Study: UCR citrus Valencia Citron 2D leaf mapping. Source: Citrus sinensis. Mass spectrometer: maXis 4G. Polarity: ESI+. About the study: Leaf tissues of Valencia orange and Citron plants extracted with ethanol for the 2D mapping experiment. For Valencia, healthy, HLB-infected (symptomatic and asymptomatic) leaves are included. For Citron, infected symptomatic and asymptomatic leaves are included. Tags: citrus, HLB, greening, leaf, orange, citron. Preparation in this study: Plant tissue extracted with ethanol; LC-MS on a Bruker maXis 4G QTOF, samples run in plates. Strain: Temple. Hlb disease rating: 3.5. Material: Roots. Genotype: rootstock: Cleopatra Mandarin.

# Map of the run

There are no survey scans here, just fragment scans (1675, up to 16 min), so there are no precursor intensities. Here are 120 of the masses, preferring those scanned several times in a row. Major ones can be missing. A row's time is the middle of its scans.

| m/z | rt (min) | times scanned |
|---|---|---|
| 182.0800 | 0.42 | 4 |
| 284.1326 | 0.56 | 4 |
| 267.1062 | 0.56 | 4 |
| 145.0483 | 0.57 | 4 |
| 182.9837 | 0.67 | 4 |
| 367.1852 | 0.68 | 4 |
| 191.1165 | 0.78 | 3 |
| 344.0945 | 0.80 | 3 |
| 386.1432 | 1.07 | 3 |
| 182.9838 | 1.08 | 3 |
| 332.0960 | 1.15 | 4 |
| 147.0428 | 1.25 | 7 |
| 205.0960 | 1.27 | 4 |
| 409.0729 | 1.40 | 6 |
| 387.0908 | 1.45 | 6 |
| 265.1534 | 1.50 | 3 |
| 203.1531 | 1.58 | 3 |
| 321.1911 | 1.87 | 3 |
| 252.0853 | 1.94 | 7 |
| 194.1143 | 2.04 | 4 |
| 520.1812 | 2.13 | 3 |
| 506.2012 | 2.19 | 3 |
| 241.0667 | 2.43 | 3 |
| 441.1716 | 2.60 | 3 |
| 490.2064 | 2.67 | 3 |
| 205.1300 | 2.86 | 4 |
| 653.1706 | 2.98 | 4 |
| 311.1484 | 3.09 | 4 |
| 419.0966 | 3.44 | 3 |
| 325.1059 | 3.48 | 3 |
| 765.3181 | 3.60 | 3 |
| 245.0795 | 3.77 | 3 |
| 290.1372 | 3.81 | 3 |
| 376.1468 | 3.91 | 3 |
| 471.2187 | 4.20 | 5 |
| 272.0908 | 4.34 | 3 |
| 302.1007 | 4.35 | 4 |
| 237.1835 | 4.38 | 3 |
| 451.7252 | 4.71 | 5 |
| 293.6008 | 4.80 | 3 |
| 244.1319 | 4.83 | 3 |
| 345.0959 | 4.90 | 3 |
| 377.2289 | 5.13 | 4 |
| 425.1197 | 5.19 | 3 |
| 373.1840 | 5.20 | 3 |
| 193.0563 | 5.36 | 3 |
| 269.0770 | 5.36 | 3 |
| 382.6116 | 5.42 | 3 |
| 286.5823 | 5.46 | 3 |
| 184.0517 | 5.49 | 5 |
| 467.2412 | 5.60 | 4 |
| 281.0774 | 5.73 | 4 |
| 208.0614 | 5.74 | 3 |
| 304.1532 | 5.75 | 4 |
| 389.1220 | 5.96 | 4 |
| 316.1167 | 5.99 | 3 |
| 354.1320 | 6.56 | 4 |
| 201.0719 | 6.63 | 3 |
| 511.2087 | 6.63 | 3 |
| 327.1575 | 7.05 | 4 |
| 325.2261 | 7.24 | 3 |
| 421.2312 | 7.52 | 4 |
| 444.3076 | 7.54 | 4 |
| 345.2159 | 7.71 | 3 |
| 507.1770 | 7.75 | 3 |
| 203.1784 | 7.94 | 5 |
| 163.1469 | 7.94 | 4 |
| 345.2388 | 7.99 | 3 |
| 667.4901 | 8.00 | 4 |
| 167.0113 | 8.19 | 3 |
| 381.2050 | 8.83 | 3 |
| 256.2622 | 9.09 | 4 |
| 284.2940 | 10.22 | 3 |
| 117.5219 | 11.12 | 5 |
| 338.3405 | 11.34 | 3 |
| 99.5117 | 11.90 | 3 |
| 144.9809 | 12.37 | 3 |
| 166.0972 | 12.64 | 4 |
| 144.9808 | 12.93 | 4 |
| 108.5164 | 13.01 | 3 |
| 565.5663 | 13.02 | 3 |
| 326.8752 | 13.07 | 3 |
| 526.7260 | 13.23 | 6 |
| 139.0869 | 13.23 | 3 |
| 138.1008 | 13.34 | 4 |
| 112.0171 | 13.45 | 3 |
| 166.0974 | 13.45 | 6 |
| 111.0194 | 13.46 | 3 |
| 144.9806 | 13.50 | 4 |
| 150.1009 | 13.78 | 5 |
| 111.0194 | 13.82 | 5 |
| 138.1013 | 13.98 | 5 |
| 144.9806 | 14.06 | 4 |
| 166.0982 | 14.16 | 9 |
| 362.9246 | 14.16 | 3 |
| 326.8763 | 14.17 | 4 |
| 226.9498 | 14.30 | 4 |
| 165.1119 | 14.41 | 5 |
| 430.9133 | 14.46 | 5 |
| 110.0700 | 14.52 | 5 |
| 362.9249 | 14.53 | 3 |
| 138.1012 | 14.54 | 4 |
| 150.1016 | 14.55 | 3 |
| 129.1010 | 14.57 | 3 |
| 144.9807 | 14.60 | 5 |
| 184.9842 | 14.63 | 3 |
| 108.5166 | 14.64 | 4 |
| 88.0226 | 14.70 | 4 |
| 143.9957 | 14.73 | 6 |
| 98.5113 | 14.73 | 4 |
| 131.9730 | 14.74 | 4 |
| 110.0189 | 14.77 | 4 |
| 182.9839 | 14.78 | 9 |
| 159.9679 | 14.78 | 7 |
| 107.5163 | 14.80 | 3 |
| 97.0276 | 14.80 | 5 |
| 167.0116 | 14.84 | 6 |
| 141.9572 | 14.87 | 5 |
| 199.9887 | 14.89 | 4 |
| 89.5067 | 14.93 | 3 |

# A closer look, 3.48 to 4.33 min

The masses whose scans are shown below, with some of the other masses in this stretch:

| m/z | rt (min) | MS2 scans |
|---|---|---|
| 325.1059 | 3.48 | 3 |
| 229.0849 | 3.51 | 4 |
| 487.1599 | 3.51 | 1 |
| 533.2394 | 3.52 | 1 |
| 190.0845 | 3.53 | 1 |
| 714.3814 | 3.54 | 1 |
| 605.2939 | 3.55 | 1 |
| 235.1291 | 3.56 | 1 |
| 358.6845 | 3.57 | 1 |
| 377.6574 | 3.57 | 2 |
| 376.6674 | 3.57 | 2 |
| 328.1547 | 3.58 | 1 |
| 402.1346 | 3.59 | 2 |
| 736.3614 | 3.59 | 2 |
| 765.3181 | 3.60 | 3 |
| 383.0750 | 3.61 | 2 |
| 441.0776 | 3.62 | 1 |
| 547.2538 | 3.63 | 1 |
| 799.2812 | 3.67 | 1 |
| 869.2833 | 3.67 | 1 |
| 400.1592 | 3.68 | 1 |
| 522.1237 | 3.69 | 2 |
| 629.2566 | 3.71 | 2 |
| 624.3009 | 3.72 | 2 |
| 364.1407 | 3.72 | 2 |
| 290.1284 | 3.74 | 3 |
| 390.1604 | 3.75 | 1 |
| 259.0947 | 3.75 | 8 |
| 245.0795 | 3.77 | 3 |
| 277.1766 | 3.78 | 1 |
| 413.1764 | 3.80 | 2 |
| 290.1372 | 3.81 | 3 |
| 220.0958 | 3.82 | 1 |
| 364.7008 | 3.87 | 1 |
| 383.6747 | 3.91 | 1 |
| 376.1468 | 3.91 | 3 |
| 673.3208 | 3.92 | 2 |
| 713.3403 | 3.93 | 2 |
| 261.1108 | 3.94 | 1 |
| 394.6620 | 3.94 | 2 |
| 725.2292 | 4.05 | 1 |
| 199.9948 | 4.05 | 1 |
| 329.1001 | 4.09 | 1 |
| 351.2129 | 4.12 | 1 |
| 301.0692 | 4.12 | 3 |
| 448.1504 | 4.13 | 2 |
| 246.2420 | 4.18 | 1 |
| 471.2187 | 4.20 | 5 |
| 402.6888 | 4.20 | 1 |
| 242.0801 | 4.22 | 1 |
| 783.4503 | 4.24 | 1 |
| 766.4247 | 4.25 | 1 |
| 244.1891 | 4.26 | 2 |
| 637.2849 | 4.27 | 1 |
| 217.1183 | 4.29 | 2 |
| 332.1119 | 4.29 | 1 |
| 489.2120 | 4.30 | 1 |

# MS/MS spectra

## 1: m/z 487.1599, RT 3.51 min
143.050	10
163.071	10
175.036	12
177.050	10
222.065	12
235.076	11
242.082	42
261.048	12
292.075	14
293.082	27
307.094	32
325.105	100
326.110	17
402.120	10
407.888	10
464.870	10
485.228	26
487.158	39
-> Ion formula probably C25H27O10+. This scan alone may not settle the call. (p = 0.78).
Annotated peaks:
487.158: C25H27O10+ (precursor)
325.105: C19H17O5+ loss of C6H10O5
307.094: C19H15O4+ loss of C6H12O6
235.076: C16H11O2+

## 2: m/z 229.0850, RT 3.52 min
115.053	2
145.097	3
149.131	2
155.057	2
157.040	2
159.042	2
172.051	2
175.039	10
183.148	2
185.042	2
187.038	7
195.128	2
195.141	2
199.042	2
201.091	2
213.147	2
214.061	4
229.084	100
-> Composition C14H13O3+; not identified further. (p = 0.92). Class: Coumarins and derivatives.
Annotated peaks:
229.084: C14H13O3+ (precursor)
201.091: C13H13O2+ loss of CO
187.038: C11H7O3+ loss of C3H6
175.039: C10H7O3+ loss of C4H6
159.042: C10H7O2+ loss of C4H6O
115.053: C9H7+ loss of C5H6O3

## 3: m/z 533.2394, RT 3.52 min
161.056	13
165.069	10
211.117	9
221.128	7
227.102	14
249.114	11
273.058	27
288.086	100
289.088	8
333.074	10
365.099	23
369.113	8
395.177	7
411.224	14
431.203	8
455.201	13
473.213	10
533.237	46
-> Ion formula probably C29H33N4O6+. (p = 0.58).
Annotated peaks:
533.237: C29H33N4O6+ (precursor)
473.213: C27H29N4O4+ loss of C2H4O2
431.203: C25H27N4O3+ loss of C4H6O3
365.099: C21H17O6+ loss of C8H16N4
333.074: C20H13O5+
288.086: C15H14NO5+
273.058: C12H9N4O4+
227.102: C10H15N2O4+
221.128: C12H17N2O2+
165.069: C13H9+
Structure candidates for C29H32N4O6 [M+H]+, most likely first:
COc1ccc(C2C(=C(O)c3cnn(-c4ccccc4)c3C)C(=O)C(=O)N2CCN2CCOCC2)cc1OC 14%
not listed 86%

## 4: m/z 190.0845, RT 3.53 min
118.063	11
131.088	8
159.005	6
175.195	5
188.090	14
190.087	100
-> Composition C11H12NO2+; not identified further. This scan alone may not settle the call.

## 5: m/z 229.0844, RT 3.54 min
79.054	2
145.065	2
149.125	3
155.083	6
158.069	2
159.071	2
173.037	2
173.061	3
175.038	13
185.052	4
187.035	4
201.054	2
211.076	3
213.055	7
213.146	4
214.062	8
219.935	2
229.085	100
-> Ion formula probably C14H13O3+.

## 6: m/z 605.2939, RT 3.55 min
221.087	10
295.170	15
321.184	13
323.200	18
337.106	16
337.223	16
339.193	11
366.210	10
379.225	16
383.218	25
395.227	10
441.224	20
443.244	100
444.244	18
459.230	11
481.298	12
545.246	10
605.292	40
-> Ion formula probably C32H45O11+. This scan alone may not settle the call.

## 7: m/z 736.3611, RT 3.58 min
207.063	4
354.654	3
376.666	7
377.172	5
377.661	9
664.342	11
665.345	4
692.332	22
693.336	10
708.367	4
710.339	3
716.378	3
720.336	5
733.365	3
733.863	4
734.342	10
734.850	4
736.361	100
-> C35H51N7NaO9+; most likely C35H51N7O9 as [M+Na]+. No structure assigned. (p = 0.87). Class: Carboxylic acids and derivatives. This scan alone may not settle the call.
Annotated peaks:
736.361: C35H51N7NaO9+ (precursor)
708.367: C34H51N7NaO8+ loss of CO

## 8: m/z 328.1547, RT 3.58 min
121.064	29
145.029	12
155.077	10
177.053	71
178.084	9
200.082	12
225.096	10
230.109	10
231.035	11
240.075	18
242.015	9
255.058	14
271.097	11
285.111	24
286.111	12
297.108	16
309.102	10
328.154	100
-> C19H22NO4+; most likely C19H21NO4 as [M+H]+. No structure assigned. (p = 0.75).
Annotated peaks:
328.154: C19H22NO4+ (precursor)
297.108: C18H17O4+ loss of CH5N
285.111: C17H17O4+ loss of C2H5N
271.097: C16H15O4+ loss of C3H7N
178.084: C10H12NO2+ loss of C9H10O2
177.053: C10H9O3+ loss of C9H13NO
145.029: C9H5O2+ loss of C10H17NO2
121.064: C8H9O+
Structure candidates for C19H21NO4 [M+H]+, most likely first:
COc1ccc(CCNC(=O)C=Cc2ccc(O)c(OC)c2)cc1 19%
COc1cc(C=CC(=O)NCCCc2ccc(O)cc2)ccc1O (in silico) 3%
not listed 78%

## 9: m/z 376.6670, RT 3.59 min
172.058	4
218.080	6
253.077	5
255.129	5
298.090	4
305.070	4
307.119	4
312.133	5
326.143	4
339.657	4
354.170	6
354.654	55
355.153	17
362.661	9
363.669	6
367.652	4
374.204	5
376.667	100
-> Likely inorganic or metal-containing ion. This scan alone may not settle the call. (p = 0.76)

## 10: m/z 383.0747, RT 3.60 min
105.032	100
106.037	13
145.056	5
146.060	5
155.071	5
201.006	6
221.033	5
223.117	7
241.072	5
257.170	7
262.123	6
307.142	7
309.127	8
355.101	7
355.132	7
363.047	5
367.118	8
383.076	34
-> Tentative formulas, best first: C17H15F3N2O3P+ 0.10.

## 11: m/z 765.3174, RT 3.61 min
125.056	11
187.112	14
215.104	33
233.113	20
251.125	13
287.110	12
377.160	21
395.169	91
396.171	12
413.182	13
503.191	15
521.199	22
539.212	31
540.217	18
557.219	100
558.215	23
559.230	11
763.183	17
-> Ion formula probably C34H53O19+. (p = 0.79).
Annotated peaks:
559.230: C26H39O13+
557.219: C26H37O13+
503.191: C19H35O15+
395.169: C20H27O8+
287.110: C13H19O7+
251.125: C14H19O4+
215.104: C14H15O2+
187.112: C13H15O+

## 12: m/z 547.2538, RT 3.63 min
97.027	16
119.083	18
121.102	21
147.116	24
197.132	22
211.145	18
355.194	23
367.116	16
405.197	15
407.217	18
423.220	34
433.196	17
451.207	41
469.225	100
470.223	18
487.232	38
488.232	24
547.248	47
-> Ion formula probably C29H39O10+. (p = 0.79).
Annotated peaks:
547.248: C29H39O10+ (precursor)
487.232: C27H35O8+ loss of C2H4O2
451.207: C27H31O6+
433.196: C27H29O5+
407.217: C26H31O4+ loss of C3H8O6
355.194: C15H31O9+ loss of C14H8O
211.145: C16H19+
197.132: C15H17+
147.116: C11H15+
119.083: C9H11+
97.027: C5H5O2+
Structure candidates for C29H38O10 [M+H]+, most likely first:
C=C1C2CCC3(C)C(C4=CC(=O)OC4O)OC(=O)CC13OC1CC(OC(C)=O)C(C)(C)C(CC(=O)OC)C12C 6%
C=C1C2CCC3(C)C(C4=CC(O)OC4=O)OC(=O)CC13OC1CC(OC(C)=O)C(C)(C)C(CC(=O)OC)C12C 5%
not listed 89%

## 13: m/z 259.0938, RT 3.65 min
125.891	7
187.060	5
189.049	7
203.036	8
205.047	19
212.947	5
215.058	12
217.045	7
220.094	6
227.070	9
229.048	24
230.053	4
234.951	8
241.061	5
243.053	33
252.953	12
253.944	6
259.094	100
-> Composition C15H15O4+; not identified further. This scan alone may not settle the call.

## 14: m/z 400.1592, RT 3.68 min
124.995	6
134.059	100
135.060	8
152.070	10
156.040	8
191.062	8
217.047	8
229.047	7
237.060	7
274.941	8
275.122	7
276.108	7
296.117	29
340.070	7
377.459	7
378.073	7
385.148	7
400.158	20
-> Ion formula probably C18H26NO9+. This scan alone may not settle the call. (p = 0.84).
Annotated peaks:
400.158: C18H26NO9+ (precursor)
276.108: C11H18NO7+ loss of C7H8O2
237.060: C8H13O8+ loss of C10H13NO
217.047: C12H9O4+
152.070: C8H10NO2+
134.059: C8H8NO+

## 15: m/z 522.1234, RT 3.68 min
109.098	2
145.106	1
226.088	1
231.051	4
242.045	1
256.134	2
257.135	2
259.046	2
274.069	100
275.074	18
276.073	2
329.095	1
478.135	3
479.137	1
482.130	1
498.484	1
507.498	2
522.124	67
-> Tentative formulas, best first: C18H29NNaO13S+ 0.31.

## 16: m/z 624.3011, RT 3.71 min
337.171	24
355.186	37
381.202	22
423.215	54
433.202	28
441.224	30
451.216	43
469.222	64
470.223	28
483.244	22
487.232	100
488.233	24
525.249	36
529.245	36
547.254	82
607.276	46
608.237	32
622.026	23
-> Composition C31H46NO12+; not identified further. (p = 0.99).
Annotated peaks:
607.276: C31H43O12+ loss of NH3
547.254: C29H39O10+ loss of C2H7NO2
525.249: C30H37O8+
487.232: C27H35O8+ loss of C4H11NO4
469.222: C20H37O12+ loss of C11H9N
451.216: C20H35O11+ loss of C11H11NO
441.224: C26H33O6+ loss of C5H13NO6
433.202: C20H33O10+ loss of C11H13NO2
381.202: C24H29O4+
355.186: C22H27O4+

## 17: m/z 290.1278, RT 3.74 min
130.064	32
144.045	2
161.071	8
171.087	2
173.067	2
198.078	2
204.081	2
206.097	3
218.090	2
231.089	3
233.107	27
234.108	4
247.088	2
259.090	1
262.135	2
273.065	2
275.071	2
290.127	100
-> C18H16N3O+; most likely C18H15N3O as [M+H]+. No structure assigned. (p = 0.88).
Annotated peaks:
290.127: C18H16N3O+ (precursor)
233.107: C16H13N2+ loss of C2H3NO
231.089: C16H11N2+ loss of C2H5NO
206.097: C15H12N+ loss of C3H4N2O
204.081: C15H10N+ loss of C3H6N2O
161.071: C9H9N2O+ loss of C9H7N
130.064: C9H8N+ loss of C9H8N2O

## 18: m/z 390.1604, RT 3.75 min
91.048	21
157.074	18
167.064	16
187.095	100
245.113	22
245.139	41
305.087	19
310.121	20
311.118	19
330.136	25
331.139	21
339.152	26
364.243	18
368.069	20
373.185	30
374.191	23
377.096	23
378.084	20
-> Neutral losses: C2H4O2 to 330.136.

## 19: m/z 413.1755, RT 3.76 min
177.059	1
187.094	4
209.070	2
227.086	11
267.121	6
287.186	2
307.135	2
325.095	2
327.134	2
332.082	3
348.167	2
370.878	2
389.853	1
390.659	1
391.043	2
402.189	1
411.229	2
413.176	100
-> C18H30NaO9+; most likely C18H30O9 as [M+Na]+. No structure assigned. This scan alone may not settle the call. (p = 0.88).
Annotated peaks:
413.176: C18H30NaO9+ (precursor)
267.121: C14H19O5+

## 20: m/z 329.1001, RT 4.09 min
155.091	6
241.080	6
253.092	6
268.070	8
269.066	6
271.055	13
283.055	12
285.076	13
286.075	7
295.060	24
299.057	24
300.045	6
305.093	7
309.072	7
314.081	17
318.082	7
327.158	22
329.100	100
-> Ion formula probably C18H17O6+. This scan alone may not settle the call.

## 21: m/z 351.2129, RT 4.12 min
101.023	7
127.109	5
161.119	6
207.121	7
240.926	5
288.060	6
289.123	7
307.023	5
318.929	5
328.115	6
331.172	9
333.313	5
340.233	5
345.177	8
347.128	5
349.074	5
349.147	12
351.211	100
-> Ion formula probably C18H32NaO5+. This ion alone may not settle the call.

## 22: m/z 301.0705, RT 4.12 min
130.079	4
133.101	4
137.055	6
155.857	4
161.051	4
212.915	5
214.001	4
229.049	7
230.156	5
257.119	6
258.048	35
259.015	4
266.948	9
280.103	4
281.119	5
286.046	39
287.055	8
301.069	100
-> Composition C16H13O6+; not identified further. (p = 1.00).
Annotated peaks:
301.069: C16H13O6+ (precursor)
287.055: C15H11O6+ loss of CH2
229.049: C13H9O4+ loss of C3H4O2

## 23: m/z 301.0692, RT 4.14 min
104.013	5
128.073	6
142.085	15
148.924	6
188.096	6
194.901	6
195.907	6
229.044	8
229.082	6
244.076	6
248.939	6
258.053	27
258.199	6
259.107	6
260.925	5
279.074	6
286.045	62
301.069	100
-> Composition C16H13O6+; not identified further. (p = 0.98)

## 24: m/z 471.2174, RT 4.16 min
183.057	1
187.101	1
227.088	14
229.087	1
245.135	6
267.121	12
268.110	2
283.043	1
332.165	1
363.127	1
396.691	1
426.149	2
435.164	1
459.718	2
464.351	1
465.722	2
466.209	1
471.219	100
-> Ion formula probably C21H36NaO10+. This scan alone may not settle the call. (p = 0.75).
Annotated peaks:
471.219: C21H36NaO10+ (precursor)
363.127: C15H23O10+ loss of C6H13Na

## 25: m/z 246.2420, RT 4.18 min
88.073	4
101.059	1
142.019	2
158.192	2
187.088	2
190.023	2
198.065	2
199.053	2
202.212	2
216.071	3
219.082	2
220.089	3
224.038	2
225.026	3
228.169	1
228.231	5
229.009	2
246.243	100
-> Ion formula probably C14H32NO2+.

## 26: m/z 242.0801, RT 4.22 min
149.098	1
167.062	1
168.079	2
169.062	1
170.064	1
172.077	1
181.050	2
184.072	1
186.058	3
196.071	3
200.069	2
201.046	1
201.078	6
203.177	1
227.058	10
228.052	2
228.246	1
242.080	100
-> Ion formula probably C14H12NO3+. This scan alone may not settle the call. (p = 0.85).
Annotated peaks:
242.080: C14H12NO3+ (precursor)
200.069: C12H10NO2+ loss of C2H2O
168.079: C12H10N+ loss of C2H2O3
Structure candidates, most likely first:
Skimmianine, COc1ccc2c(OC)c3ccoc3nc2c1OC as [M+H-H2O]+ 18%
1-hydroxy-2-methoxy-10H-acridin-9-one, COc1ccc2[nH]c3ccccc3c(=O)c2c1O as [M+H]+ 5%
1,8-dihydroxy-10-methylacridin-9-one, Cn1c2cccc(O)c2c(=O)c2c(O)cccc21 as [M+H]+ 3%
not listed 74%

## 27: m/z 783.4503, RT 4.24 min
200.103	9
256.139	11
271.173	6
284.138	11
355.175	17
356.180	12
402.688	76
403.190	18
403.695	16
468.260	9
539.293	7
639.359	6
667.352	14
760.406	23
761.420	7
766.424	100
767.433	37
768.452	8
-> Ion formula probably C38H59N10O8+. This ion alone may not settle the call. (p = 0.86).
Annotated peaks:
766.424: C38H56N9O8+ loss of NH3
667.352: C33H47N8O7+ loss of C5H12N2O
200.103: C8H14N3O3+

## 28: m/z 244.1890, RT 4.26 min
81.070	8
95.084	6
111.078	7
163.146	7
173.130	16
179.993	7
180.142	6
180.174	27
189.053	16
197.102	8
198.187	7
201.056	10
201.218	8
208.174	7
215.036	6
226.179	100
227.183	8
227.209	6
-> C13H26NO3+; most likely C13H25NO3 as [M+H]+. No structure assigned. (p = 0.82).
Annotated peaks:
226.179: C13H24NO2+ loss of H2O
180.174: C12H22N+ loss of CH2O2 + H2O
173.130: C13H17+
163.146: C12H19+
95.084: C7H11+ loss of C6H15NO3
81.070: C6H9+ loss of C7H17NO3
Structure candidates for C13H25NO3 [M+H]+, most likely first:
N-Undecanoylglycine, CCCCCCCCCCC(=O)NCC(=O)O 43%
not listed 57%

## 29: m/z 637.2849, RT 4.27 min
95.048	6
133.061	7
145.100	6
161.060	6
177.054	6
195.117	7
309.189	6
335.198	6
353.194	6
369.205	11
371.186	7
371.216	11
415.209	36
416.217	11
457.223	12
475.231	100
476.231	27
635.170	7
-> C32H45O13+; most likely C32H44O13 as [M+H]+. No structure assigned. (p = 0.89).
Annotated peaks:
475.231: C26H35O8+ loss of C6H10O5
415.209: C24H31O6+
371.216: C23H31O4+
369.205: C23H29O4+
353.194: C19H29O6+
335.198: C23H27O2+
309.189: C14H29O7+
195.117: C15H15+
177.054: C10H9O3+
161.060: C10H9O2+
145.100: C11H13+
95.048: C6H7O+

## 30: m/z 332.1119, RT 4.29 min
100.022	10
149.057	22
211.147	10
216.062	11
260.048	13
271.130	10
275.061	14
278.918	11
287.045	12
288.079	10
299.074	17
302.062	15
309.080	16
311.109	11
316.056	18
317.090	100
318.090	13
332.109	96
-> Composition C17H18NO6+; not identified further. This scan alone may not settle the call.

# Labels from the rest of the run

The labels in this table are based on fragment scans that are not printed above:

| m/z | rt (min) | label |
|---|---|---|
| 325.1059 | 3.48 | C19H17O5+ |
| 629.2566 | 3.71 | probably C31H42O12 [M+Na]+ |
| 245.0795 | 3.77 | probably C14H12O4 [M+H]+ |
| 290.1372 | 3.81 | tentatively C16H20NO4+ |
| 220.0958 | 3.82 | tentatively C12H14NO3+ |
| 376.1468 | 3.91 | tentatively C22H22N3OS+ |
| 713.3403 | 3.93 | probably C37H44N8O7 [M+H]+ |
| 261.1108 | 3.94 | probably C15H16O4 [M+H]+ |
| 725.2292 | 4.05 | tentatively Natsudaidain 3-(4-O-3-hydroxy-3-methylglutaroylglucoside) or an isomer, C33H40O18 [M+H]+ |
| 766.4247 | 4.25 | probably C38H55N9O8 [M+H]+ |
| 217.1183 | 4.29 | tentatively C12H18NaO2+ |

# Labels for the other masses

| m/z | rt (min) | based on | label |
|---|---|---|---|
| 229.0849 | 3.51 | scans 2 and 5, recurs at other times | C14H13O3+ (perhaps background, or a peak's tail) |
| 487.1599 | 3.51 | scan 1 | tentatively C25H27O10+ |
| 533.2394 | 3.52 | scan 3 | tentatively C29H33N4O6+ |
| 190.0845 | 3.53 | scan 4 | probably C11H12NO2+ |
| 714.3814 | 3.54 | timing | probably [M+H]+ of the molecule that gives 736.3614 (C35H51N7O9) |
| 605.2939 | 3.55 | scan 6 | tentatively C32H45O11+ |
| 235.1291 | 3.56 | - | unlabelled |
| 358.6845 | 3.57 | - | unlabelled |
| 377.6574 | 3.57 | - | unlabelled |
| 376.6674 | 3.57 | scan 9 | probably an inorganic or metal-containing ion |
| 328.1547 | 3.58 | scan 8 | probably C19H21NO4 [M+H]+ |
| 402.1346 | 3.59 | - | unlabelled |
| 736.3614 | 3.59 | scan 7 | probably C35H51N7O9 [M+Na]+ |
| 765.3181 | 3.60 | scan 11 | tentatively C34H53O19+ |
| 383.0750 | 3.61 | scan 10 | unlabelled |
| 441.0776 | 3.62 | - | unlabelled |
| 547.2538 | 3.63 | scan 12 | tentatively C29H39O10+ |
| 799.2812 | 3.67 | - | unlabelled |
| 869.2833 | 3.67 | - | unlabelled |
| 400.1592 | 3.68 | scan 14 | tentatively C18H26NO9+ |
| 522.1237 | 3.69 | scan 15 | unlabelled |
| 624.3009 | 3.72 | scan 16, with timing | probably [M+NH4]+ of the molecule that gives 629.2566 (C31H42O12) |
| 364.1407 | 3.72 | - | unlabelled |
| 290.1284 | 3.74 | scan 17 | probably C18H15N3O [M+H]+ |
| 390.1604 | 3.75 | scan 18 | unlabelled |
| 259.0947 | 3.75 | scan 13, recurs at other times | probably C15H15O4+ (perhaps background, or a peak's tail) |
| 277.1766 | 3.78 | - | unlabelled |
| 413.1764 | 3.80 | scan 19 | probably C18H30O9 [M+Na]+ |
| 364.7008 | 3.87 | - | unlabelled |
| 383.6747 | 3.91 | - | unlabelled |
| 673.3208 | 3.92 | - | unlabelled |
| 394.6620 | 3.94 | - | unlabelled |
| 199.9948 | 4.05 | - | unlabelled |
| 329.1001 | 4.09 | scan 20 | tentatively C18H17O6+ |
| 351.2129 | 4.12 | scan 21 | tentatively C18H32NaO5+ |
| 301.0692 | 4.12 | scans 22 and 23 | C16H13O6+ |
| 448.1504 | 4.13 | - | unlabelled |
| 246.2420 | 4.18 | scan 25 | tentatively C14H32NO2+ |
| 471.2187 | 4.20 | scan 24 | tentatively C21H36NaO10+ |
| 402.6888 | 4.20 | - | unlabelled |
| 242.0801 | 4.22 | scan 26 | tentatively C14H12NO3+ |
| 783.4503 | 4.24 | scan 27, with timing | probably [M+NH4]+ of the molecule that gives 766.4247 (C38H55N9O8) |
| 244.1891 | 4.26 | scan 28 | probably C13H25NO3 [M+H]+ |
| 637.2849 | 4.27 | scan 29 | probably C32H44O13 [M+H]+ |
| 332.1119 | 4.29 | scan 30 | probably C17H18NO6+ |
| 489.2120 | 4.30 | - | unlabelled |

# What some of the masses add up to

- At 3.59 min, 2 masses probably come from one molecule, C35H51N7O9: 736.3614 [M+Na]+ and 714.3814 [M+H]+.
- At 3.71 min, 2 masses probably come from one molecule, C31H42O12: 629.2566 [M+Na]+ and 624.3009 [M+NH4]+.
- At 4.25 min, 2 masses probably come from one molecule, C38H55N9O8: 766.4247 [M+H]+ and 783.4503 [M+NH4]+.